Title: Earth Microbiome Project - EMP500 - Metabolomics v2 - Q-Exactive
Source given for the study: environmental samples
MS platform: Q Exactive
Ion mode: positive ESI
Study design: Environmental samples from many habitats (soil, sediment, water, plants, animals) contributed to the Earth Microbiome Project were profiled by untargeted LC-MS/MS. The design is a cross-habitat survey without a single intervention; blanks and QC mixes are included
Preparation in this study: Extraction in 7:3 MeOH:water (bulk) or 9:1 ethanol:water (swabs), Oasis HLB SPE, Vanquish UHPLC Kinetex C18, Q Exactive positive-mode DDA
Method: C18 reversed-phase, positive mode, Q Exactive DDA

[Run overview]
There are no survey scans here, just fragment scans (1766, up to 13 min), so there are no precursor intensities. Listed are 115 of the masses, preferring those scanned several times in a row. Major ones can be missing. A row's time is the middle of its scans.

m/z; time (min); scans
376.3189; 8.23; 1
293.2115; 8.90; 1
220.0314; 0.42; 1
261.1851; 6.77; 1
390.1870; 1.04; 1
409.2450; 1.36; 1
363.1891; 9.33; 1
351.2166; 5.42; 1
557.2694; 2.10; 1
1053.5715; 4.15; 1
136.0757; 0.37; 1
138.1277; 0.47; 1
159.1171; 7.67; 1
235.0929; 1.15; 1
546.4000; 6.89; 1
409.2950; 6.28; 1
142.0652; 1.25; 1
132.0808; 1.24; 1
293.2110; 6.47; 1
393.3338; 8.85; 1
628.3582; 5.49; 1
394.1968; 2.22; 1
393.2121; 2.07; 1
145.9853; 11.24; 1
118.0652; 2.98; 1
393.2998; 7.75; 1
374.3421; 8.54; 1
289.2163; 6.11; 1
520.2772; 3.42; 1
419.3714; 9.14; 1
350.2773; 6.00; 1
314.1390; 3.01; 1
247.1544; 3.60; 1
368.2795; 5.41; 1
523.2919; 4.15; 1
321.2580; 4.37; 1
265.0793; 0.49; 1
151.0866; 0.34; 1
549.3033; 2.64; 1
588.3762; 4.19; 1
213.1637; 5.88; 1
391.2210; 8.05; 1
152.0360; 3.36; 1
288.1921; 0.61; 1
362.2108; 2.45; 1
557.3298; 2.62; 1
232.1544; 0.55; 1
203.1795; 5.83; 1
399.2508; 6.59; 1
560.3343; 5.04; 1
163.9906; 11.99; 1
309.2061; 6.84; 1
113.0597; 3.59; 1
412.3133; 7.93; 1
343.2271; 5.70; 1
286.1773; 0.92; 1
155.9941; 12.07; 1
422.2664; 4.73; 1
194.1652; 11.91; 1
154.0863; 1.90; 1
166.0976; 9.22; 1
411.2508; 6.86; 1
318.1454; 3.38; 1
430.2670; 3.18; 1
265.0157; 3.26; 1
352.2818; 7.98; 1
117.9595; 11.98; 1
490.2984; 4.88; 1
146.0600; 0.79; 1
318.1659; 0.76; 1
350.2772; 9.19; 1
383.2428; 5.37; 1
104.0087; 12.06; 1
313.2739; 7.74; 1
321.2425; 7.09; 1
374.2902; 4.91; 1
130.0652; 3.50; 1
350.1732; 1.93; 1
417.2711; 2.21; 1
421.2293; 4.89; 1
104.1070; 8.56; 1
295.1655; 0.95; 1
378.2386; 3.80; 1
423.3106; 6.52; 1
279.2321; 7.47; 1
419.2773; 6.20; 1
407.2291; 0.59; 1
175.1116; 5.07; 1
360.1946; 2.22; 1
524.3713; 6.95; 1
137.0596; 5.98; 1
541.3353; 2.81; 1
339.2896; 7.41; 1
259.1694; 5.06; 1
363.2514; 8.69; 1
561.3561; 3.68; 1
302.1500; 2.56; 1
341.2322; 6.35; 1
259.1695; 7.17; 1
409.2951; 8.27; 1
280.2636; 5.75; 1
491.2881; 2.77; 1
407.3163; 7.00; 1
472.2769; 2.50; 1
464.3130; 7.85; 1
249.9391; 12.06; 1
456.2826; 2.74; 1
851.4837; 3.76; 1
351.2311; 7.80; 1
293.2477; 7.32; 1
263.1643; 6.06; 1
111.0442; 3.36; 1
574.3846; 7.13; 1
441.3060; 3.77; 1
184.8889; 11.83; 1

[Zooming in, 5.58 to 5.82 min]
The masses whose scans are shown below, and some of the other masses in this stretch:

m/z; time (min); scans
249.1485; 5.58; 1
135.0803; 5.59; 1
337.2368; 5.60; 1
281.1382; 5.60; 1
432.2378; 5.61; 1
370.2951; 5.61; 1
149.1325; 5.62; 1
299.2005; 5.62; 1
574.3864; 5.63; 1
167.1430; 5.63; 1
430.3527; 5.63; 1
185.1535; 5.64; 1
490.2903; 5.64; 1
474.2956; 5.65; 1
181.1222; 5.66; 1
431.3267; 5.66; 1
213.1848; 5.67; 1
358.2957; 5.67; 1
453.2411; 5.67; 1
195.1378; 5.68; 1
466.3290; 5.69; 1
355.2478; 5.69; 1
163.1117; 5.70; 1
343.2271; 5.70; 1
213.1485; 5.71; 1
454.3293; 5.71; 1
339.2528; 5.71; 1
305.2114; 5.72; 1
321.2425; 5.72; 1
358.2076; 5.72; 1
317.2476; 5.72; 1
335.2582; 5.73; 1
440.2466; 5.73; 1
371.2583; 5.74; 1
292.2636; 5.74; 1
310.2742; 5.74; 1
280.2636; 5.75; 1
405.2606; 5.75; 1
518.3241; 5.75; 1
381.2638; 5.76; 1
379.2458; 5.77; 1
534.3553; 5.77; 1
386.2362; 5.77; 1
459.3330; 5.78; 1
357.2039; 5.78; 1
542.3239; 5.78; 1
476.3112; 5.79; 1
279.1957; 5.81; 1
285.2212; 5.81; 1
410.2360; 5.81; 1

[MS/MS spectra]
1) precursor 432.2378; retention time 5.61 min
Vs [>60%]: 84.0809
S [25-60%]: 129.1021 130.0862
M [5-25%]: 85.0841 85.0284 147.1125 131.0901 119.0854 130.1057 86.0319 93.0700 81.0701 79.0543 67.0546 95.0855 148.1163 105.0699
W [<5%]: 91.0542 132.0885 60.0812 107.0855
The ion is C24H34NO6+. This scan alone may not settle the call. Estimated probability 0.91.
Peaks: 130.0862 C6H12NO2+; 119.0854 C9H11+; 107.0855 C8H11+; 105.0699 C8H9+; 95.0855 C7H11+; 93.0700 C7H9+; 91.0542 C7H7+; 85.0284 C4H5O2+; 84.0809 C5H10N+; 81.0701 C6H9+; 79.0543 C6H7+; 67.0546 C5H7+; 60.0812 C3H10N+

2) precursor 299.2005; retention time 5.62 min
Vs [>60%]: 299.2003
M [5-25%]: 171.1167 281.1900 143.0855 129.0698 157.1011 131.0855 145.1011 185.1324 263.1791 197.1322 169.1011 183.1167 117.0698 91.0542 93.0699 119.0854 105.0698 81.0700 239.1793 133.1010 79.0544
The ion is C20H27O2+. Estimated probability 1.00.
Peaks: 299.2003 C20H27O2+ (precursor); 281.1900 C20H25O+; 263.1791 C20H23+; 239.1793 C18H23+; 197.1322 C15H17+; 185.1324 C14H17+; 183.1167 C14H15+; 171.1167 C13H15+; 169.1011 C13H13+; 157.1011 C12H13+; 145.1011 C11H13+; 143.0855 C11H11+; 133.1010 C10H13+; 131.0855 C10H11+; 129.0698 C10H9+; 119.0854 C9H11+; 117.0698 C9H9+; 105.0698 C8H9+; 93.0699 C7H9+; 91.0542 C7H7+; 81.0700 C6H9+; 79.0544 C6H7+

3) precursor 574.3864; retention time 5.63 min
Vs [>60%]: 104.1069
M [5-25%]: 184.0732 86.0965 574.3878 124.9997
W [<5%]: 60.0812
Likely formula C30H56NO7P ([M+H]+, ion C30H57NO7P+). Estimated probability 0.96. Likely class: Glycerophospholipids.
Peaks: 574.3878 C30H57NO7P+ (precursor); 184.0732 C5H15NO4P+; 124.9997 C2H6O4P+; 104.1069 C5H14NO+; 86.0965 C5H12N+; 60.0812 C3H10N+

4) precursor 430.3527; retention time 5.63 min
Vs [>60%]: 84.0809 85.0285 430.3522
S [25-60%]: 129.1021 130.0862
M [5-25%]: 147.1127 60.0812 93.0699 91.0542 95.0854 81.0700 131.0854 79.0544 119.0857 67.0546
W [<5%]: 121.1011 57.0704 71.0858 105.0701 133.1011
acylcarnitine; CAR 17:0;O; C24H47NO5; [M+H]+. The places of the oxygens and of any double bond are not determined.
Peaks: 430.3522 C24H48NO5+ (precursor); 133.1011 C10H13+; 131.0854 C10H11+; 130.0862 C6H12NO2+; 121.1011 C9H13+; 119.0857 C9H11+; 105.0701 C8H9+; 95.0854 C7H11+; 93.0699 C7H9+; 91.0542 C7H7+; 85.0285 C4H5O2+; 84.0809 C5H10N+; 81.0700 C6H9+; 79.0544 C6H7+; 71.0858 C5H11+; 67.0546 C5H7+; 60.0812 C3H10N+; 57.0704 C4H9+

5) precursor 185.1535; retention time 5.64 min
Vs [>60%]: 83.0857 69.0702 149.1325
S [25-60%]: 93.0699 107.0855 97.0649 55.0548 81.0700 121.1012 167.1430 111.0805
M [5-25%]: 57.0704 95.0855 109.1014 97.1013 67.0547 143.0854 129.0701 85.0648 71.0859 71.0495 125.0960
[M+H]+ of C11H20O2; probably delta-Undecalactone, CCCCCCC1CCCC(=O)O1 or a near isomer. Estimated probability 0.79.
Peaks: 167.1430 C11H19O+; 149.1325 C11H17+; 125.0960 C8H13O+; 121.1012 C9H13+; 111.0805 C7H11O+; 109.1014 C8H13+; 107.0855 C8H11+; 97.1013 C7H13+; 97.0649 C6H9O+; 95.0855 C7H11+; 93.0699 C7H9+; 85.0648 C5H9O+; 83.0857 C6H11+; 81.0700 C6H9+; 71.0859 C5H11+; 71.0495 C4H7O+; 69.0702 C5H9+; 67.0547 C5H7+; 57.0704 C4H9+; 55.0548 C4H7+
Chance of each structure: 16% delta-Undecalactone, CCCCCCC1CCCC(=O)O1 as [M+H]+; 6% 11-hydroxyundecanoic acid, O=C(O)CCCCCCCCCCO as [M+H-H2O]+; 4% CCCCCCC1(C)CCC(=O)O1 as [M+H]+; 74% none of these

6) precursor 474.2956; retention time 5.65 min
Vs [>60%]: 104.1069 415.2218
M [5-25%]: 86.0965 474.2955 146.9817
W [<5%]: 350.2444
A weak lead: LPC O-14:1, C22H46NO6P, [M+Na]+. Estimated probability 0.64.
Peaks: 474.2955 C22H46NNaO6P+ (precursor); 415.2218 C19H37NaO6P+; 350.2444 C17H37NO4P+; 146.9817 C2H5NaO4P+; 104.1069 C5H14NO+; 86.0965 C5H12N+

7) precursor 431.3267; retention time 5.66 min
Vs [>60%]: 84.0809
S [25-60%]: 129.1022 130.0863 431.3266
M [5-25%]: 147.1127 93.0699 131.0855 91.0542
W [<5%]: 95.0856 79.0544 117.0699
FA 20:5 amide of lysine, C26H42N2O3, [M+H]+ (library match). The chain is known only by its carbons and double bonds. (N-acyl amide).
Peaks: 431.3266 C26H43N2O3+ (precursor); 147.1127 C6H15N2O2+; 131.0855 C10H11+; 130.0863 C6H12NO2+; 129.1022 C6H13N2O+; 117.0699 C9H9+; 95.0856 C7H11+; 93.0699 C7H9+; 91.0542 C7H7+; 84.0809 C5H10N+; 79.0544 C6H7+

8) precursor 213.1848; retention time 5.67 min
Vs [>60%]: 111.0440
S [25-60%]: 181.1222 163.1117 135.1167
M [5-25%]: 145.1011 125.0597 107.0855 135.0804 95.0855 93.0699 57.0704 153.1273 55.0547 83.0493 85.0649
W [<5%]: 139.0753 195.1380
Best ion formula, uncertain: C13H25O2+.

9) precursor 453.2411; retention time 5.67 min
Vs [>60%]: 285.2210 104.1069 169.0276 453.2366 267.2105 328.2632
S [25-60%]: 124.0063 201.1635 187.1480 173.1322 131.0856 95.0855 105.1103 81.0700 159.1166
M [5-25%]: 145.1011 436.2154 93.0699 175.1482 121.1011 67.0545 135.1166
Neutral losses: NH3 to 436.2154. Formula candidates: C23H37N2O5S+, score 0.61; C26H34ClN4O+, score 0.35. Under C23H37N2O5S+: peaks explained: 436.2154 C23H34NO5S+, 328.2632 C22H34NO+, 285.2210 C20H29O+, 267.2105 C20H27+, 201.1635 C15H21+, 187.1480 C14H19+, 175.1482 C13H19+, 173.1322 C13H17+, 159.1166 C12H15+, 145.1011 C11H13+, 135.1166 C10H15+, 131.0856 C10H11+, 124.0063 C2H6NO3S+, 121.1011 C9H13+, 104.1069 C5H14NO+, 95.0855 C7H11+, 93.0699 C7H9+, 81.0700 C6H9+, 67.0545 C5H7+.

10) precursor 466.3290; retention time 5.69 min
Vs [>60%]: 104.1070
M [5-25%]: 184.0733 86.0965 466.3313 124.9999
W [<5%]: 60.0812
A weak lead: LPC O-15:1, C23H48NO6P, [M+H]+. Estimated probability 0.67.
Peaks: 466.3313 C23H49NO6P+ (precursor); 184.0733 C5H15NO4P+; 124.9999 C2H6O4P+; 104.1070 C5H14NO+; 86.0965 C5H12N+; 60.0812 C3H10N+

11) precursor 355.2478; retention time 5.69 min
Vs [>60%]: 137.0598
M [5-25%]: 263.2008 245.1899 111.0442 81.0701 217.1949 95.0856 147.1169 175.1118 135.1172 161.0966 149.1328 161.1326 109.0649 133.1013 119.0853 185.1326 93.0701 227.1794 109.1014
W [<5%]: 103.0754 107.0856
Likely formula C20H34O5 ([M+H]+, ion C20H35O5+). Estimated probability 0.75.
Peaks: 263.2008 C17H27O2+; 245.1899 C17H25O+; 227.1794 C17H23+; 217.1949 C16H25+; 185.1326 C14H17+; 175.1118 C12H15O+; 161.1326 C12H17+; 161.0966 C11H13O+; 149.1328 C11H17+; 147.1169 C11H15+; 137.0598 C8H9O2+; 135.1172 C10H15+; 133.1013 C10H13+; 119.0853 C9H11+; 111.0442 C6H7O2+; 109.1014 C8H13+; 109.0649 C7H9O+; 107.0856 C8H11+; 103.0754 C5H11O2+; 95.0856 C7H11+; 93.0701 C7H9+; 81.0701 C6H9+

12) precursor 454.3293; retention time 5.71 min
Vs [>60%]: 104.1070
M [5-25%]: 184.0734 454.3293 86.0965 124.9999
Probably LPC O-14:0, C22H48NO6P, as [M+H]+. Estimated probability 0.81.
Peaks: 454.3293 C22H49NO6P+ (precursor); 184.0734 C5H15NO4P+; 124.9999 C2H6O4P+; 104.1070 C5H14NO+; 86.0965 C5H12N+

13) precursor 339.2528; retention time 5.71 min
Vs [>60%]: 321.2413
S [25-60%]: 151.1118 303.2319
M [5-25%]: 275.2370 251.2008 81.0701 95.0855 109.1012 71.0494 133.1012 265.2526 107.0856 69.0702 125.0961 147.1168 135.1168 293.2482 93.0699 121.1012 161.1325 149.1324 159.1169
Likely formula C20H34O4 ([M+H]+, ion C20H35O4+). Estimated probability 0.80.
Peaks: 321.2413 C20H33O3+; 303.2319 C20H31O2+; 293.2482 C19H33O2+; 275.2370 C19H31O+; 265.2526 C18H33O+; 251.2008 C16H27O2+; 161.1325 C12H17+; 159.1169 C12H15+; 151.1118 C10H15O+; 149.1324 C11H17+; 147.1168 C11H15+; 135.1168 C10H15+; 133.1012 C10H13+; 125.0961 C8H13O+; 121.1012 C9H13+; 109.1012 C8H13+; 107.0856 C8H11+; 95.0855 C7H11+; 93.0699 C7H9+; 81.0701 C6H9+; 71.0494 C4H7O+; 69.0702 C5H9+

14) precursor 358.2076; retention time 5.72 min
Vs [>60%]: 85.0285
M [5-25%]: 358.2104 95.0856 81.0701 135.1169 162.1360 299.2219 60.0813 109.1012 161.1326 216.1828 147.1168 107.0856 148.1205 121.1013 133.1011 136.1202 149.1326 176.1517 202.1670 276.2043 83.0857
Best ion formula, uncertain: C20H30NaO4+. The selected precursor is its M+1 isotope peak. Estimated probability 0.51.

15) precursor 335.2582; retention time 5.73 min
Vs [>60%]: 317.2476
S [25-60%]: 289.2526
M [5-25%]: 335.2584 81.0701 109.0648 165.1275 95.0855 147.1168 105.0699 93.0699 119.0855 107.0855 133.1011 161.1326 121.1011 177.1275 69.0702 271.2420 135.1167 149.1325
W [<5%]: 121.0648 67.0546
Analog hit: FA 18:2;O3 | [M+H-2H2O]+ | delta +42.0470 | +C3H6. That gives C21H35O3+. Probably C3H6 more (longer chain); the site is not known. The formula is firmer than the structure.
Peaks: 335.2584 C21H35O3+ (precursor); 317.2476 C21H33O2+; 289.2526 C20H33O+; 271.2420 C20H31+; 177.1275 C12H17O+; 165.1275 C11H17O+; 161.1326 C12H17+; 149.1325 C11H17+; 147.1168 C11H15+; 135.1167 C10H15+; 133.1011 C10H13+; 121.1011 C9H13+; 121.0648 C8H9O+; 119.0855 C9H11+; 109.0648 C7H9O+; 107.0855 C8H11+; 105.0699 C8H9+; 95.0855 C7H11+; 93.0699 C7H9+; 81.0701 C6H9+; 69.0702 C5H9+; 67.0546 C5H7+

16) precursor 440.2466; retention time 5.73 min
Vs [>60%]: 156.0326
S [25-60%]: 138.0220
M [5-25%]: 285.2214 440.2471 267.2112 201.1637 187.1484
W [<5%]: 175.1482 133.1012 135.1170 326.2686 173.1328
Likely formula C23H37NO5S ([M+H]+, ion C23H38NO5S+). Estimated probability 0.73.
Peaks: 440.2471 C23H38NO5S+ (precursor); 326.2686 C19H36NO3+; 285.2214 C20H29O+; 267.2112 C20H27+; 201.1637 C15H21+; 187.1484 C14H19+; 175.1482 C13H19+; 173.1328 C13H17+; 156.0326 C3H10NO4S+; 138.0220 C3H8NO3S+; 135.1170 C10H15+; 133.1012 C10H13+

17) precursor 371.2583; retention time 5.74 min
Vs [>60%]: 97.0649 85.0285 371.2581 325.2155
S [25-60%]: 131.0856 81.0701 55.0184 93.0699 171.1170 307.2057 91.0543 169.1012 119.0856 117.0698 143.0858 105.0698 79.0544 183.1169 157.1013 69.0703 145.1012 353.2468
A weak lead: FA 22:6;O2 ethyl ester, C24H36O4, [M+H-H2O]+. Estimated probability 0.51.
Peaks: 371.2581 C24H35O3+ (precursor); 353.2468 C24H33O2+; 325.2155 C22H29O2+; 307.2057 C22H27O+; 183.1169 C14H15+; 171.1170 C13H15+; 169.1012 C13H13+; 157.1013 C12H13+; 145.1012 C11H13+; 143.0858 C11H11+; 131.0856 C10H11+; 119.0856 C9H11+; 117.0698 C9H9+; 105.0698 C8H9+; 97.0649 C6H9O+; 93.0699 C7H9+; 91.0543 C7H7+; 85.0285 C4H5O2+; 81.0701 C6H9+; 79.0544 C6H7+; 69.0703 C5H9+; 55.0184 C3H3O+

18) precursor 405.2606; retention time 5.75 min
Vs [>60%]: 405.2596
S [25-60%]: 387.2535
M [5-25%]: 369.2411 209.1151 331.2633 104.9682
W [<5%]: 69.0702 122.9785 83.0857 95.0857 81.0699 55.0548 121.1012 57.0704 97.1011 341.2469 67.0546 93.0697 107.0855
Small ions: 121.1012 C9H13+, 97.1011 C7H13+, 95.0857 C7H11+, 83.0857 C6H11+, 81.0699 C6H9+, 69.0702 C5H9+, 57.0704 C4H9+, 55.0548 C4H7+.

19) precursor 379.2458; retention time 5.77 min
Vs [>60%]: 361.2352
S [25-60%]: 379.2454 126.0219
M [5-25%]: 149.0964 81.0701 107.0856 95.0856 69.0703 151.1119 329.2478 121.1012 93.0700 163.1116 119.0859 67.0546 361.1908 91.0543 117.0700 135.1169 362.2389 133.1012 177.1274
Best ion formula, uncertain: C20H36NaO5+. Estimated probability 0.84.
Peaks: 379.2454 C20H36NaO5+ (precursor); 361.2352 C20H34NaO4+; 177.1274 C12H17O+; 163.1116 C11H15O+; 151.1119 C10H15O+; 149.0964 C10H13O+; 135.1169 C10H15+; 133.1012 C10H13+; 121.1012 C9H13+; 119.0859 C9H11+; 117.0700 C9H9+; 107.0856 C8H11+; 95.0856 C7H11+; 93.0700 C7H9+; 91.0543 C7H7+; 81.0701 C6H9+; 69.0703 C5H9+; 67.0546 C5H7+

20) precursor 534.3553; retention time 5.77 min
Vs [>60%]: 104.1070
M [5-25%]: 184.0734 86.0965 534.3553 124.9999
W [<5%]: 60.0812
Likely formula C27H52NO7P ([M+H]+, ion C27H53NO7P+). Estimated probability 0.96.
Peaks: 534.3553 C27H53NO7P+ (precursor); 184.0734 C5H15NO4P+; 124.9999 C2H6O4P+; 104.1070 C5H14NO+; 86.0965 C5H12N+; 60.0812 C3H10N+

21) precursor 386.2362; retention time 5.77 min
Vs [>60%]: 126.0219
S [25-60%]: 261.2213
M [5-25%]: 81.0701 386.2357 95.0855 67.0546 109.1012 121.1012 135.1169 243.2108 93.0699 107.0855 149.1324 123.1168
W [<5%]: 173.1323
A weak lead: FA 18:3 amide of taurine, C20H35NO4S, [M+H]+. Estimated probability 0.94.
Peaks: 386.2357 C20H36NO4S+ (precursor); 261.2213 C18H29O+; 243.2108 C18H27+; 173.1323 C13H17+; 149.1324 C11H17+; 135.1169 C10H15+; 126.0219 C2H8NO3S+; 123.1168 C9H15+; 121.1012 C9H13+; 109.1012 C8H13+; 107.0855 C8H11+; 95.0855 C7H11+; 93.0699 C7H9+; 81.0701 C6H9+; 67.0546 C5H7+

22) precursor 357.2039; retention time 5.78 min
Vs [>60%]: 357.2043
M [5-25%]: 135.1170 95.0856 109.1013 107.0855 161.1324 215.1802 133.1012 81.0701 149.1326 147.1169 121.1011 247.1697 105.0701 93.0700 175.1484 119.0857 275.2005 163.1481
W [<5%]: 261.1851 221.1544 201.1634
Likely formula C20H30O4 ([M+Na]+, ion C20H30NaO4+). Estimated probability 0.78.
Peaks: 357.2043 C20H30NaO4+ (precursor); 275.2005 C18H27O2+; 261.1851 C17H25O2+; 247.1697 C16H23O2+; 221.1544 C14H21O2+; 215.1802 C16H23+; 201.1634 C15H21+; 175.1484 C13H19+; 163.1481 C12H19+; 161.1324 C12H17+; 149.1326 C11H17+; 147.1169 C11H15+; 135.1170 C10H15+; 133.1012 C10H13+; 121.1011 C9H13+; 119.0857 C9H11+; 109.1013 C8H13+; 107.0855 C8H11+; 105.0701 C8H9+; 95.0856 C7H11+; 93.0700 C7H9+; 81.0701 C6H9+

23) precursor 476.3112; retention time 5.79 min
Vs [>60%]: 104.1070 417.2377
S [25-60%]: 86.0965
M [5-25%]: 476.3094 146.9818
Elutes with scan 12, and the two masses fit one molecule, C22H48NO6P, as [M+H]+ there and [M+Na]+ here. Probably LPC O-14:0, C22H48NO6P, as [M+Na]+. Estimated probability 0.83.
Peaks: 476.3094 C22H48NNaO6P+ (precursor); 417.2377 C19H39NaO6P+; 146.9818 C2H5NaO4P+; 104.1070 C5H14NO+; 86.0965 C5H12N+

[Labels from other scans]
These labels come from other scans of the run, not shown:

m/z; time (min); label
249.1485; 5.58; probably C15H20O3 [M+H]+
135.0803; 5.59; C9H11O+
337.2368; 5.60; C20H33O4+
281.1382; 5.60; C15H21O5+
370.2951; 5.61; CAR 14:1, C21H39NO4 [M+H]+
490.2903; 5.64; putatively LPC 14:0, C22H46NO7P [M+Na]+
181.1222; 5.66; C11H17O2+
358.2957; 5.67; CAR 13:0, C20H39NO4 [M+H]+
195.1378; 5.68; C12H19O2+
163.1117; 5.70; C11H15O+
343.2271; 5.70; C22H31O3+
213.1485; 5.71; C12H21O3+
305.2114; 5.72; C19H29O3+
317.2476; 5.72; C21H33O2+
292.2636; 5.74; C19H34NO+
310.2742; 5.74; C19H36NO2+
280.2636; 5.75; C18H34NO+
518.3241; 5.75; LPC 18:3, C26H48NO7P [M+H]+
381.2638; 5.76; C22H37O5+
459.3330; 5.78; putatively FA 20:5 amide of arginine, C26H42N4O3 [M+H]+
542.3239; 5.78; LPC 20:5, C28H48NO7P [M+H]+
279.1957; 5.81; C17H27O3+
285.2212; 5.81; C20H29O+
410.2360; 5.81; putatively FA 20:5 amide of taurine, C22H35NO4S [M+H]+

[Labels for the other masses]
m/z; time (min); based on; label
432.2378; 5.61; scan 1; probably C24H34NO6+
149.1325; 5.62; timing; probably [M+H-2H2O]+ of the molecule that gives 185.1535 (likely delta-Undecalactone or an isomer)
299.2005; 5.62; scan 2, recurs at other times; C20H27O2+ (perhaps background, or a peak's tail)
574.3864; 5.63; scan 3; probably C30H56NO7P [M+H]+
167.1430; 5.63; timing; probably [M+H-H2O]+ of the molecule that gives 185.1535 (likely delta-Undecalactone or an isomer)
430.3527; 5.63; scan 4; CAR 17:0;O, C24H47NO5 [M+H]+
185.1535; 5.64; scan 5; likely delta-Undecalactone or an isomer, C11H20O2 [M+H]+
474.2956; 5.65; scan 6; tentatively LPC O-14:1, C22H46NO6P [M+Na]+
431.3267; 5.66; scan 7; putatively FA 20:5 amide of lysine, C26H42N2O3 [M+H]+
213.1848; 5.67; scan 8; tentatively C13H25O2+
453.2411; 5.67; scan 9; unassigned
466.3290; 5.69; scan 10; tentatively LPC O-15:1, C23H48NO6P [M+H]+
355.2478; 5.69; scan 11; probably C20H34O5 [M+H]+
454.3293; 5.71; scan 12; likely LPC O-14:0, C22H48NO6P [M+H]+
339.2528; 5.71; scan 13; probably C20H34O4 [M+H]+
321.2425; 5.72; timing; probably [M+H-H2O]+ of the molecule that gives 339.2528 (C20H34O4)
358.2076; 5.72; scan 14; perhaps an isotope peak of C20H30NaO4+
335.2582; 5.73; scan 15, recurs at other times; C21H35O3+ (perhaps background, or a peak's tail)
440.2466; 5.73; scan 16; probably C23H37NO5S [M+H]+
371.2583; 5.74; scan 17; tentatively FA 22:6;O2 ethyl ester, C24H36O4 [M+H-H2O]+
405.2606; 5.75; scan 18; unassigned
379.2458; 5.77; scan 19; tentatively C20H36NaO5+
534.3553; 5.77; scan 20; probably C27H52NO7P [M+H]+
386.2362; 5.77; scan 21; tentatively FA 18:3 amide of taurine, C20H35NO4S [M+H]+
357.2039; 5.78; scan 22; probably C20H30O4 [M+Na]+
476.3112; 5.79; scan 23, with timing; probably [M+Na]+ of the molecule that gives 454.3293 (likely LPC O-14:0)

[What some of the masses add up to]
- At 5.64 min, 3 masses probably come from one molecule, likely delta-Undecalactone or an isomer (C11H20O2): 185.1535 [M+H]+, 167.1430 [M+H-H2O]+ and 149.1325 [M+H-2H2O]+.
- At 5.71 min, 2 masses probably come from one molecule, likely LPC O-14:0 (C22H48NO6P): 454.3293 [M+H]+ and 476.3112 [M+Na]+.
- At 5.71 min, 2 masses probably come from one molecule, C20H34O4: 339.2528 [M+H]+ and 321.2425 [M+H-H2O]+.